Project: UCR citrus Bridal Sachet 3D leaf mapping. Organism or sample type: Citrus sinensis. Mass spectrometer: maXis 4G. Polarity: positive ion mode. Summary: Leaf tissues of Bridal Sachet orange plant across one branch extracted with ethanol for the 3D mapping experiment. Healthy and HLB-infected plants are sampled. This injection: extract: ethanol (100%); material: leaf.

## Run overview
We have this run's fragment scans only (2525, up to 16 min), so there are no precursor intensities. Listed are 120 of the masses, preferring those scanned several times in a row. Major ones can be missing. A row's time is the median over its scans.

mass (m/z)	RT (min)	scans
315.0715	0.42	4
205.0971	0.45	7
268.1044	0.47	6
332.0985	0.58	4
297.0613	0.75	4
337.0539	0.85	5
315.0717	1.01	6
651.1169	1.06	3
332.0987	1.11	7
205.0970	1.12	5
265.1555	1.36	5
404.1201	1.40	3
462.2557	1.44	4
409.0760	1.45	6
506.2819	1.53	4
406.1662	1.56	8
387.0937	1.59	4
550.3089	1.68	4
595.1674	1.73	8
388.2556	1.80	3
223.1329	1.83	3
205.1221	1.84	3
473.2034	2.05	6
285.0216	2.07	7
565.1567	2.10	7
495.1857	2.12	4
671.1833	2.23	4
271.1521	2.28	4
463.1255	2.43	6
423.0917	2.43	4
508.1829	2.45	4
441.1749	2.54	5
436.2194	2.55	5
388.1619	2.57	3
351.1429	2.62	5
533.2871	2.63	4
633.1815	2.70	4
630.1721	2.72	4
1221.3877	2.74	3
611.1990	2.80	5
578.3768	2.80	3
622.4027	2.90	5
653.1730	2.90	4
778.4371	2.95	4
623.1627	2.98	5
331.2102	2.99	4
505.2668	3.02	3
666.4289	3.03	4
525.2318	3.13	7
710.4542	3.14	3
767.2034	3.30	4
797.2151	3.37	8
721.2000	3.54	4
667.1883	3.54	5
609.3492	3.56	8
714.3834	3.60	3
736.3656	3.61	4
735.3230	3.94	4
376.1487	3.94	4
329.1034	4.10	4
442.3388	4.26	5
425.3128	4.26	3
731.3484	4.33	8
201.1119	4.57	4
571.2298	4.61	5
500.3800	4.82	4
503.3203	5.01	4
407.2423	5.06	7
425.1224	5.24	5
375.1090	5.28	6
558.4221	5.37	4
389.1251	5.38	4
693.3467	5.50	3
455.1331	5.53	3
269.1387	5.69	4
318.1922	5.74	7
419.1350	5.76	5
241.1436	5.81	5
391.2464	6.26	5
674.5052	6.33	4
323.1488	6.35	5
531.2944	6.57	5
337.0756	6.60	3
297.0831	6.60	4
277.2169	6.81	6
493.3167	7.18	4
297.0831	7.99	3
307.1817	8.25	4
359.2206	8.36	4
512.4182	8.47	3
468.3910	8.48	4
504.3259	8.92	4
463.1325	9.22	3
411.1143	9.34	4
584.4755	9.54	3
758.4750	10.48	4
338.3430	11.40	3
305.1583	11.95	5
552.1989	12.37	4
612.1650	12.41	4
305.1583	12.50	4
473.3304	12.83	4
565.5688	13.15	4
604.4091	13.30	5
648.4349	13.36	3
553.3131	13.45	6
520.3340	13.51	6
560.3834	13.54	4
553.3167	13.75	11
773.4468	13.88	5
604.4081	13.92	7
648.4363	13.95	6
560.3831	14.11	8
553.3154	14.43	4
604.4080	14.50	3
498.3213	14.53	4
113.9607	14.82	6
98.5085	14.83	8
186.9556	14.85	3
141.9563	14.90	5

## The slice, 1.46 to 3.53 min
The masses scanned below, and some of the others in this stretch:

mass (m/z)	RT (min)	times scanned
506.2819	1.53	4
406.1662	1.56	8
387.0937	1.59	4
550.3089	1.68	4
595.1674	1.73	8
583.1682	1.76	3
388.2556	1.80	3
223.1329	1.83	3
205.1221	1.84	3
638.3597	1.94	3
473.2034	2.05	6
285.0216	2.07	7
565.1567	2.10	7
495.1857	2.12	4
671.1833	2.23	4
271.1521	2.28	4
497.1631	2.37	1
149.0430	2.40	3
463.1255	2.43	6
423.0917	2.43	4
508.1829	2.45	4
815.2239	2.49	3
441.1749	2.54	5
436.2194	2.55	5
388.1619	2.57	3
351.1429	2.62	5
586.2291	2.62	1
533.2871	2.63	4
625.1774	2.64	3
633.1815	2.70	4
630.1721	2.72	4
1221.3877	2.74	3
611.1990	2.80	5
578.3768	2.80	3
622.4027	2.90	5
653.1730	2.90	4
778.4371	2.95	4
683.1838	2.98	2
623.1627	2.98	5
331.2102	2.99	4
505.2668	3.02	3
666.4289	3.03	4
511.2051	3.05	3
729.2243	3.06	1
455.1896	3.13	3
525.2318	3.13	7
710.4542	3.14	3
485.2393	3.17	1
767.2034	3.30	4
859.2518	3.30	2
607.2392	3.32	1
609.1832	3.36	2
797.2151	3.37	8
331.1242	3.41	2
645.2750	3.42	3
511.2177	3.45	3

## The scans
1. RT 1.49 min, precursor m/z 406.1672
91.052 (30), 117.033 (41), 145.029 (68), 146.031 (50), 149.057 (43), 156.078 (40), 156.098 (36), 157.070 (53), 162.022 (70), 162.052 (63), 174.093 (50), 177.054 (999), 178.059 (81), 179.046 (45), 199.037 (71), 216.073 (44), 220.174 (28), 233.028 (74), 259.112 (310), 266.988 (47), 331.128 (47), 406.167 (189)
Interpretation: The ion is C24H24NO5+. This scan alone may not settle the call.
Peaks: m/z 406.167 precursor; m/z 259.112 C19H15O+ (loss of C5H9NO4); m/z 199.037 C12H7O3+; m/z 177.054 C10H9O3+; m/z 145.029 C9H5O2+; m/z 117.033 C8H5O+

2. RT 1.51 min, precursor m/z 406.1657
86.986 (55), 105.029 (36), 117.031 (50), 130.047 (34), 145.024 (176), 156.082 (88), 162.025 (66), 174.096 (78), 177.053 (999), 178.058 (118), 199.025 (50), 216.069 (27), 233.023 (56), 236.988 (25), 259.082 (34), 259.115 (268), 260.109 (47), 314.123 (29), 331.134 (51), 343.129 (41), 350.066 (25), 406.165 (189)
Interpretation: The ion is C24H24NO5+. This scan alone may not settle the call.
Peaks: m/z 406.165 precursor; m/z 343.129 C23H19O3+ (loss of CH5NO2); m/z 331.134 C22H19O3+ (loss of C2H5NO2); m/z 177.053 C10H9O3+

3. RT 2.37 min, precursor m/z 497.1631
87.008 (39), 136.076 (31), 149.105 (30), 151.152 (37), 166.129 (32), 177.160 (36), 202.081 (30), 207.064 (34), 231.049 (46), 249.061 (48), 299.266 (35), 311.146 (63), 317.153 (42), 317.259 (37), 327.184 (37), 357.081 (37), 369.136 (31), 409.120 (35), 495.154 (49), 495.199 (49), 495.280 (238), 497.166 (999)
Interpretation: Low-mass fragments fit 87.008 C3H3O3+. No confident formula. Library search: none.

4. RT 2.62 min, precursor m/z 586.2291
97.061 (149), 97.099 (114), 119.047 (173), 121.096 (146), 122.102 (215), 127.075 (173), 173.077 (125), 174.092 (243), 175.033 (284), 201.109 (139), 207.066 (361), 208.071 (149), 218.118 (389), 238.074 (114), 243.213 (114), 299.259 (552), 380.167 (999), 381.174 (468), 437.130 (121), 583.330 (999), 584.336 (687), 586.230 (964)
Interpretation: Low-mass fragments fit 121.096 C4H13N2O2+, 97.099 C7H13+. No confident formula. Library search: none.

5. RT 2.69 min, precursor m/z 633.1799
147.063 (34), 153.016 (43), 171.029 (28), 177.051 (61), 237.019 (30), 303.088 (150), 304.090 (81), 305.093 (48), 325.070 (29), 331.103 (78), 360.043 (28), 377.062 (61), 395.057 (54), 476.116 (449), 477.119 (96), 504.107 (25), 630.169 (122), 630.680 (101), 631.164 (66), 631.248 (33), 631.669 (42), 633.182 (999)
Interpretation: Hesperidin, COc1ccc(C2CC(=O)c3c(O)cc(OC4OC(COC5OC(C)C(O)C(O)C5O)C(O)C(O)C4O)cc3O2)cc1O or a close isomer (C28H34O15, [M+Na]+). Likely class: Flavonoids.
Structure candidates for C28H34O15 [M+Na]+, most likely first: Hesperidin, COc1ccc(C2CC(=O)c3c(O)cc(OC4OC(COC5OC(C)C(O)C(O)C5O)C(O)C(O)C4O)cc3O2)cc1O: 36%; Clematin, COc1cc(C2CC(=O)c3c(O)cc(OC4OC(COC5OC(C)C(O)C(O)C5O)C(O)C(O)C4O)cc3O2)ccc1O: 11%; Neohesperidin, COc1ccc(C2CC(=O)c3c(O)cc(OC4OC(CO)C(O)C(O)C4OC4OC(C)C(O)C(O)C4O)cc3O2)cc1O: 7%; COc1cc(C2CC(=O)c3c(O)cc(OC4OC(CO)C(O)C(O)C4OC4OC(C)C(O)C(O)C4O)cc3O2)ccc1O: 5%; COc1ccc(C2CC(=O)c3c(O)cc(OC4OC(C(O)C5OC(C)C(O)C(O)C5O)C(O)C(O)C4O)cc3O2)cc1O: 3%; something else: 38%
Peaks: m/z 633.182 precursor; m/z 377.062 C19H14NaO7+; m/z 331.103 C14H19O9+; m/z 303.088 C16H15O6+; m/z 177.051 C8H10NaO3+; m/z 171.029 C7H7O5+

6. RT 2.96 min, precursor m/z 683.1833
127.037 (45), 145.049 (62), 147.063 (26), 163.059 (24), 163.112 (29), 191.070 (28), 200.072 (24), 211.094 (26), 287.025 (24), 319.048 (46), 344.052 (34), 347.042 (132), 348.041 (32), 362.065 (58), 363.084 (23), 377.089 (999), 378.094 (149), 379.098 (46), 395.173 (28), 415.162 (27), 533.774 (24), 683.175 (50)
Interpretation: Likely formula C30H34O18 ([M+H]+, ion C30H35O18+).
Peaks: m/z 683.175 precursor; m/z 319.048 C8H15O13+; m/z 145.049 C6H9O4+; m/z 127.037 C6H7O3+

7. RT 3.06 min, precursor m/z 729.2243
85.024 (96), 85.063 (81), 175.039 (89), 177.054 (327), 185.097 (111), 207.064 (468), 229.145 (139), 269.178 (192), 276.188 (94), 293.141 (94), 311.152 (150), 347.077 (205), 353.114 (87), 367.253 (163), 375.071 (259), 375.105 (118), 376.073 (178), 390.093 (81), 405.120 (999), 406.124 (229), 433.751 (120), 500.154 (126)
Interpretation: Ion formula probably C32H41O19+.
Peaks: m/z 375.105 C19H19O8+; m/z 375.071 C18H15O9+; m/z 353.114 C24H17O3+; m/z 347.077 C17H15O8+; m/z 229.145 C12H21O4+; m/z 207.064 C11H11O4+; m/z 185.097 C13H13O+; m/z 177.054 C10H9O3+; m/z 175.039 C10H7O3+

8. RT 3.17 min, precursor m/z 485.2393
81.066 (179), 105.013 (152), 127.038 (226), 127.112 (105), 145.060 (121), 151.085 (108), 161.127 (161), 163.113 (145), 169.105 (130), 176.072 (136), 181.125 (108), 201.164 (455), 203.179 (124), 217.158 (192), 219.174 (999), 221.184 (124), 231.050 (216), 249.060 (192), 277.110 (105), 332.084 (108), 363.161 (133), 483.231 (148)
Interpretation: Ion formula probably C24H37O10+. This scan alone may not settle the call.
Peaks: m/z 363.161 C16H27O9+ (loss of C8H10O); m/z 249.060 C9H13O8+; m/z 231.050 C9H11O7+; m/z 219.174 C15H23O+; m/z 217.158 C15H21O+; m/z 203.179 C15H23+; m/z 201.164 C15H21+; m/z 127.112 C8H15O+; m/z 127.038 C6H7O3+

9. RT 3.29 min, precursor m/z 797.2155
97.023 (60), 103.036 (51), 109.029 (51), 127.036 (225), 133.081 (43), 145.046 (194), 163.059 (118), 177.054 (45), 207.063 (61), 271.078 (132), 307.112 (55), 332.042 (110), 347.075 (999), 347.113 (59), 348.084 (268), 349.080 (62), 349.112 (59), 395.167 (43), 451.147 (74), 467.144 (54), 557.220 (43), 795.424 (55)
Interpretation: Ion formula probably C35H41O21+.
Peaks: m/z 451.147 C18H27O13+; m/z 395.167 C20H27O8+; m/z 349.112 C14H21O10+; m/z 347.113 C18H19O7+; m/z 347.075 C17H15O8+; m/z 307.112 C23H15O+; m/z 271.078 C12H15O7+; m/z 207.063 C11H11O4+; m/z 177.054 C10H9O3+; m/z 163.059 C6H11O5+; m/z 109.029 C6H5O2+

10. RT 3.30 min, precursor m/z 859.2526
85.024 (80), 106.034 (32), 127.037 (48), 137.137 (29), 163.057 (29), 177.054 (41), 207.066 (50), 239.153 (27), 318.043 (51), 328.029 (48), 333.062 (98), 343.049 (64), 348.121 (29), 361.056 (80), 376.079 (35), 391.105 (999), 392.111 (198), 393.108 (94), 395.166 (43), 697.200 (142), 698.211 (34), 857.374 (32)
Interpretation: Likely formula C37H46O23 ([M+H]+, ion C37H47O23+).
Peaks: m/z 391.105 C12H23O14+; m/z 361.056 C17H13O9+; m/z 343.049 C10H15O13+; m/z 333.062 C16H13O8+; m/z 207.066 C11H11O4+; m/z 177.054 C10H9O3+; m/z 127.037 C6H7O3+

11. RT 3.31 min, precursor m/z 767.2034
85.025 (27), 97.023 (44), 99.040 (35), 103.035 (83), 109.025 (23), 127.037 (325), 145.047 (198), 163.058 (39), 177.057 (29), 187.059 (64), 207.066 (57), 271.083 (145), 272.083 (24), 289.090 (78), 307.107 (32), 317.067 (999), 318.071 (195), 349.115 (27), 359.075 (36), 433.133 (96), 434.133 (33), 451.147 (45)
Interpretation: Likely formula C34H38O20 ([M+H]+, ion C34H39O20+).
Structure candidates for C34H38O20 [M+H]+, most likely first: COc1cc(-c2oc3cc(O)cc(O)c3c(=O)c2OC2OC(COC(=O)CC(C)(O)CC(=O)O)C(O)C(O)C2OC2OC(C)C(=O)C(O)C2O)ccc1O (in silico): 11%; something else: 89%
Peaks: m/z 451.147 C18H27O13+; m/z 433.133 C18H25O12+; m/z 317.067 C16H13O7+; m/z 289.090 C12H17O8+; m/z 271.083 C12H15O7+; m/z 207.066 C11H11O4+; m/z 187.059 C8H11O5+

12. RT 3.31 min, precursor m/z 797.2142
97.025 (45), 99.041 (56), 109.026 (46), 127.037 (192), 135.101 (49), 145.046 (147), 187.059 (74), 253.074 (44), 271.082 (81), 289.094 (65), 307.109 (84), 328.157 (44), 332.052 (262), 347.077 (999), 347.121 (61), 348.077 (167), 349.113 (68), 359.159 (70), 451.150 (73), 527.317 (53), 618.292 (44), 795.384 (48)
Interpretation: Ion formula probably C35H41O21+.
Peaks: m/z 359.159 C24H23O3+; m/z 349.113 C14H21O10+; m/z 347.077 C17H15O8+; m/z 307.109 C23H15O+; m/z 271.082 C12H15O7+; m/z 187.059 C8H11O5+; m/z 135.101 C6H15O3+

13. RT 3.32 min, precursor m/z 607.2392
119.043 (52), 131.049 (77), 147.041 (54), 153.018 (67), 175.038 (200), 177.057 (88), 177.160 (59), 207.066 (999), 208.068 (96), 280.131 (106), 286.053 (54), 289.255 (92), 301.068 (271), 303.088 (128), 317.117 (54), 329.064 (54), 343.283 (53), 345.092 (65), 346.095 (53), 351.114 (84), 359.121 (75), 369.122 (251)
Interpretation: The ion is C30H39O13+.
Peaks: m/z 351.114 C10H23O13+; m/z 345.092 C18H17O7+; m/z 329.064 C17H13O7+; m/z 317.117 C21H17O3+; m/z 303.088 C16H15O6+; m/z 301.068 C16H13O6+; m/z 207.066 C11H11O4+; m/z 175.038 C10H7O3+; m/z 153.018 C7H5O4+; m/z 131.049 C9H7O+

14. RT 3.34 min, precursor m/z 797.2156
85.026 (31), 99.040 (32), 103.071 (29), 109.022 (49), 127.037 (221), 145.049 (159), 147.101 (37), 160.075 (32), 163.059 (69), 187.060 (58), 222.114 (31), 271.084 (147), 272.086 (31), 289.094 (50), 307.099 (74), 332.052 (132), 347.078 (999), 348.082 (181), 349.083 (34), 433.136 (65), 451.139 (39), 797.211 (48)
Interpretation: Likely formula C35H40O21 ([M+H]+, ion C35H41O21+).
Peaks: m/z 797.211 precursor; m/z 433.136 C18H25O12+; m/z 307.099 C12H19O9+; m/z 187.060 C8H11O5+; m/z 163.059 C6H11O5+; m/z 145.049 C6H9O4+; m/z 127.037 C6H7O3+

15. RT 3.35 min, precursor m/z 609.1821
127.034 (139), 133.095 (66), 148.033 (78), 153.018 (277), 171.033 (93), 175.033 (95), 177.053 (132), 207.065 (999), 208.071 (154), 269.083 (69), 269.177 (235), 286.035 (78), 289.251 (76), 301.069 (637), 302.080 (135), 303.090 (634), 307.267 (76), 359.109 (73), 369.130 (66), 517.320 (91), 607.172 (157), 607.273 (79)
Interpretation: The ion is C28H33O15+.
Peaks: m/z 369.130 C21H21O6+; m/z 359.109 C19H19O7+; m/z 303.090 C9H19O11+; m/z 301.069 C16H13O6+; m/z 269.083 C9H17O9+; m/z 207.065 C11H11O4+; m/z 177.053 C10H9O3+; m/z 153.018 C7H5O4+

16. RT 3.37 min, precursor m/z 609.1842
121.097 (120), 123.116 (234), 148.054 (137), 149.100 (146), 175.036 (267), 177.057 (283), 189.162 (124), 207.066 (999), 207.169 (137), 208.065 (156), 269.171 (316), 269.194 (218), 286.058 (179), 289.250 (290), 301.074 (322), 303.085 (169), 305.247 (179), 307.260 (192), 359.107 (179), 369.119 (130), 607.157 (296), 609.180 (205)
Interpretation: The ion is C28H33O15+. This scan alone may not settle the call.

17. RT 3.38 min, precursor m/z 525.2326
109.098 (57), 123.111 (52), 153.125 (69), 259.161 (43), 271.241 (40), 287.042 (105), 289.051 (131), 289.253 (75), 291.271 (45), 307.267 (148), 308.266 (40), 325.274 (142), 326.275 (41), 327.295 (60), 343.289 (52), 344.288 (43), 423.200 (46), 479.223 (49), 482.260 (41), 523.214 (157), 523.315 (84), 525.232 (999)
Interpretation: Ion formula probably C24H38NaO11+. This scan alone may not settle the call.

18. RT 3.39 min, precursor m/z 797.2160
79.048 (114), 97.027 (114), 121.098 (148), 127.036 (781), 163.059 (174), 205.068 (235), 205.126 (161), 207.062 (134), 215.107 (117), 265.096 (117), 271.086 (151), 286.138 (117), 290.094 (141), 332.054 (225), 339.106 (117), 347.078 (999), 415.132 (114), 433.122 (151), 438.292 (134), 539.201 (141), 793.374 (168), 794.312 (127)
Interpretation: Likely formula C35H40O21 ([M+H]+, ion C35H41O21+). This scan alone may not settle the call.
Peaks: m/z 539.201 C33H31O7+; m/z 433.122 C32H17O2+; m/z 415.132 C29H19O3+; m/z 339.106 C16H19O8+; m/z 215.107 C14H15O2+; m/z 163.059 C6H11O5+; m/z 97.027 C5H5O2+

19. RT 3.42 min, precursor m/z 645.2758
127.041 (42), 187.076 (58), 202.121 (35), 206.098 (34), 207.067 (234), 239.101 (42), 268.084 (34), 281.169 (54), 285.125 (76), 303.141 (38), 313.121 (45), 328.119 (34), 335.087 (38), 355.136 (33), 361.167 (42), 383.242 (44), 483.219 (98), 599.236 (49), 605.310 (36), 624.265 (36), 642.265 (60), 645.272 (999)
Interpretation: Neutral losses: C2H6O to 599.236, C6H10O5 to 483.219. No confident formula. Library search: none.

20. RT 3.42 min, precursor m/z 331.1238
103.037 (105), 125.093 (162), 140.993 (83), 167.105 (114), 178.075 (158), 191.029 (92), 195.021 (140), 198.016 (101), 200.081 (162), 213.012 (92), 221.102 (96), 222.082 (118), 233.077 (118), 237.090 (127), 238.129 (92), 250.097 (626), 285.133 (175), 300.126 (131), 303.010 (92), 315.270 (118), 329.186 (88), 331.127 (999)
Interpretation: Low-mass fragments fit 103.037 C4H7O3+. No confident formula. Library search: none.

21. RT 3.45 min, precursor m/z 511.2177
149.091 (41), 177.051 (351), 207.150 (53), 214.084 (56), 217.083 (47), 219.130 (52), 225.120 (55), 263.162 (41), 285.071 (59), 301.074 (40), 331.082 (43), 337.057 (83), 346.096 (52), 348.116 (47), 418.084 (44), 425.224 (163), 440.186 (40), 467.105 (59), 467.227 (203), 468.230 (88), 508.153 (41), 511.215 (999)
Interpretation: Ion formula probably C23H36NaO11+. This scan alone may not settle the call.

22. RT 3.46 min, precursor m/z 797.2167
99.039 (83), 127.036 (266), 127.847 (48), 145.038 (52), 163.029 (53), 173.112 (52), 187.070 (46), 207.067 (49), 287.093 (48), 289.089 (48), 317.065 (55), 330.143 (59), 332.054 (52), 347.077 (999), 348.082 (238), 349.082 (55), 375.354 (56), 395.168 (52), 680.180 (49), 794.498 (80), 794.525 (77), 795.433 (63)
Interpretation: Ion formula probably C35H41O21+. This scan alone may not settle the call.
Peaks: m/z 395.168 C20H27O8+; m/z 347.077 C17H15O8+; m/z 317.065 C16H13O7+; m/z 289.089 C12H17O8+; m/z 287.093 C9H19O10+

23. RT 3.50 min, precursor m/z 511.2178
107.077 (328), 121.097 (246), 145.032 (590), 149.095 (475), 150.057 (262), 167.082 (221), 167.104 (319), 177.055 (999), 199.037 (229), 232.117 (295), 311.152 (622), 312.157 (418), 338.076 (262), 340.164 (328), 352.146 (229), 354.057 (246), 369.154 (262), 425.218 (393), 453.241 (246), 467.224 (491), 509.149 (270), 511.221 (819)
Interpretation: Neutral losses: CO2 to 467.224, C3H2O3 to 425.218. No confident formula. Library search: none.

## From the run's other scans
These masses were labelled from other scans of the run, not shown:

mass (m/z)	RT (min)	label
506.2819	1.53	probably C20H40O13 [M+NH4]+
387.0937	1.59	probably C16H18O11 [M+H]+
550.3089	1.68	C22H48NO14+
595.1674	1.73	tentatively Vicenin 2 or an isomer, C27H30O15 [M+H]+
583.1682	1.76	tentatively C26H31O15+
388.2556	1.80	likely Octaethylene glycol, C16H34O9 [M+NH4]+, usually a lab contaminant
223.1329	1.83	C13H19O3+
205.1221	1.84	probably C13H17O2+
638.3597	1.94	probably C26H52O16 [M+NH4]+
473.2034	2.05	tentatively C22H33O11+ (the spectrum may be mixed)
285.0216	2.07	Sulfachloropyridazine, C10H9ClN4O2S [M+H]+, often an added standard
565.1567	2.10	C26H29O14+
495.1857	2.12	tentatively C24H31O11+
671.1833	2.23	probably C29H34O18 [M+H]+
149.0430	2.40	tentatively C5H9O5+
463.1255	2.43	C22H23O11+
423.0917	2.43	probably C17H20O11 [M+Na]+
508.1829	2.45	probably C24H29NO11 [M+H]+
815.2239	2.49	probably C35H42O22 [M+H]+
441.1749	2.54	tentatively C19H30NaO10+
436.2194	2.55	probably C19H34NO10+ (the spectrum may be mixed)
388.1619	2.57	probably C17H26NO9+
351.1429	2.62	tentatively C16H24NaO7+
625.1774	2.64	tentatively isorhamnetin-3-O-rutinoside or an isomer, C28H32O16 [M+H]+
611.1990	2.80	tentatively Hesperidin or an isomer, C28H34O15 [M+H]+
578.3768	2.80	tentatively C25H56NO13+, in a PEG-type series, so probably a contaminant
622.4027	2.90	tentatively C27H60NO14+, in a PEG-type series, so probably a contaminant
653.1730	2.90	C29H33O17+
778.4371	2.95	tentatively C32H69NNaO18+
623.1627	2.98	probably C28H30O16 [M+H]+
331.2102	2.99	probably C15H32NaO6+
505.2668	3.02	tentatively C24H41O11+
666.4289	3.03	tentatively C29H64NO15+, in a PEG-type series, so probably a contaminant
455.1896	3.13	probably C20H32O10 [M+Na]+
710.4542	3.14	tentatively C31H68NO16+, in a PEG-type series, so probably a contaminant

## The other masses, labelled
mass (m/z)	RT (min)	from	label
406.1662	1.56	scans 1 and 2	probably C24H24NO5+
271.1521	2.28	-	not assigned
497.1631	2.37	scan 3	not assigned
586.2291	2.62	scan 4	not assigned
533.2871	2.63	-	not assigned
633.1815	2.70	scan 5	Hesperidin or an isomer, C28H34O15 [M+Na]+
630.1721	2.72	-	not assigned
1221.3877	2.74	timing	probably [2M+H]+ of the molecule that gives 633.1815 (Hesperidin or an isomer)
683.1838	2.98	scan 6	probably C30H34O18 [M+H]+
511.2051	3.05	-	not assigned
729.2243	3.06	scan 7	tentatively C32H41O19+
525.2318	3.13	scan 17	tentatively C24H38NaO11+
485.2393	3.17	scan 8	tentatively C24H37O10+
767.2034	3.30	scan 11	probably C34H38O20 [M+H]+
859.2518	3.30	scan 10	probably C37H46O23 [M+H]+
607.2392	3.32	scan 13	C30H39O13+
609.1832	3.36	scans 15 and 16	C28H33O15+
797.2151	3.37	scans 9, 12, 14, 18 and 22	probably C35H40O21 [M+H]+
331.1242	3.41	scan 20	not assigned
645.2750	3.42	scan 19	not assigned
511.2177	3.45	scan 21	tentatively C23H36NaO11+

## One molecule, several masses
- At 2.70 min, 2 masses probably come from one molecule, Hesperidin or an isomer (C28H34O15): 633.1815 [M+Na]+ and 1221.3877 [2M+H]+.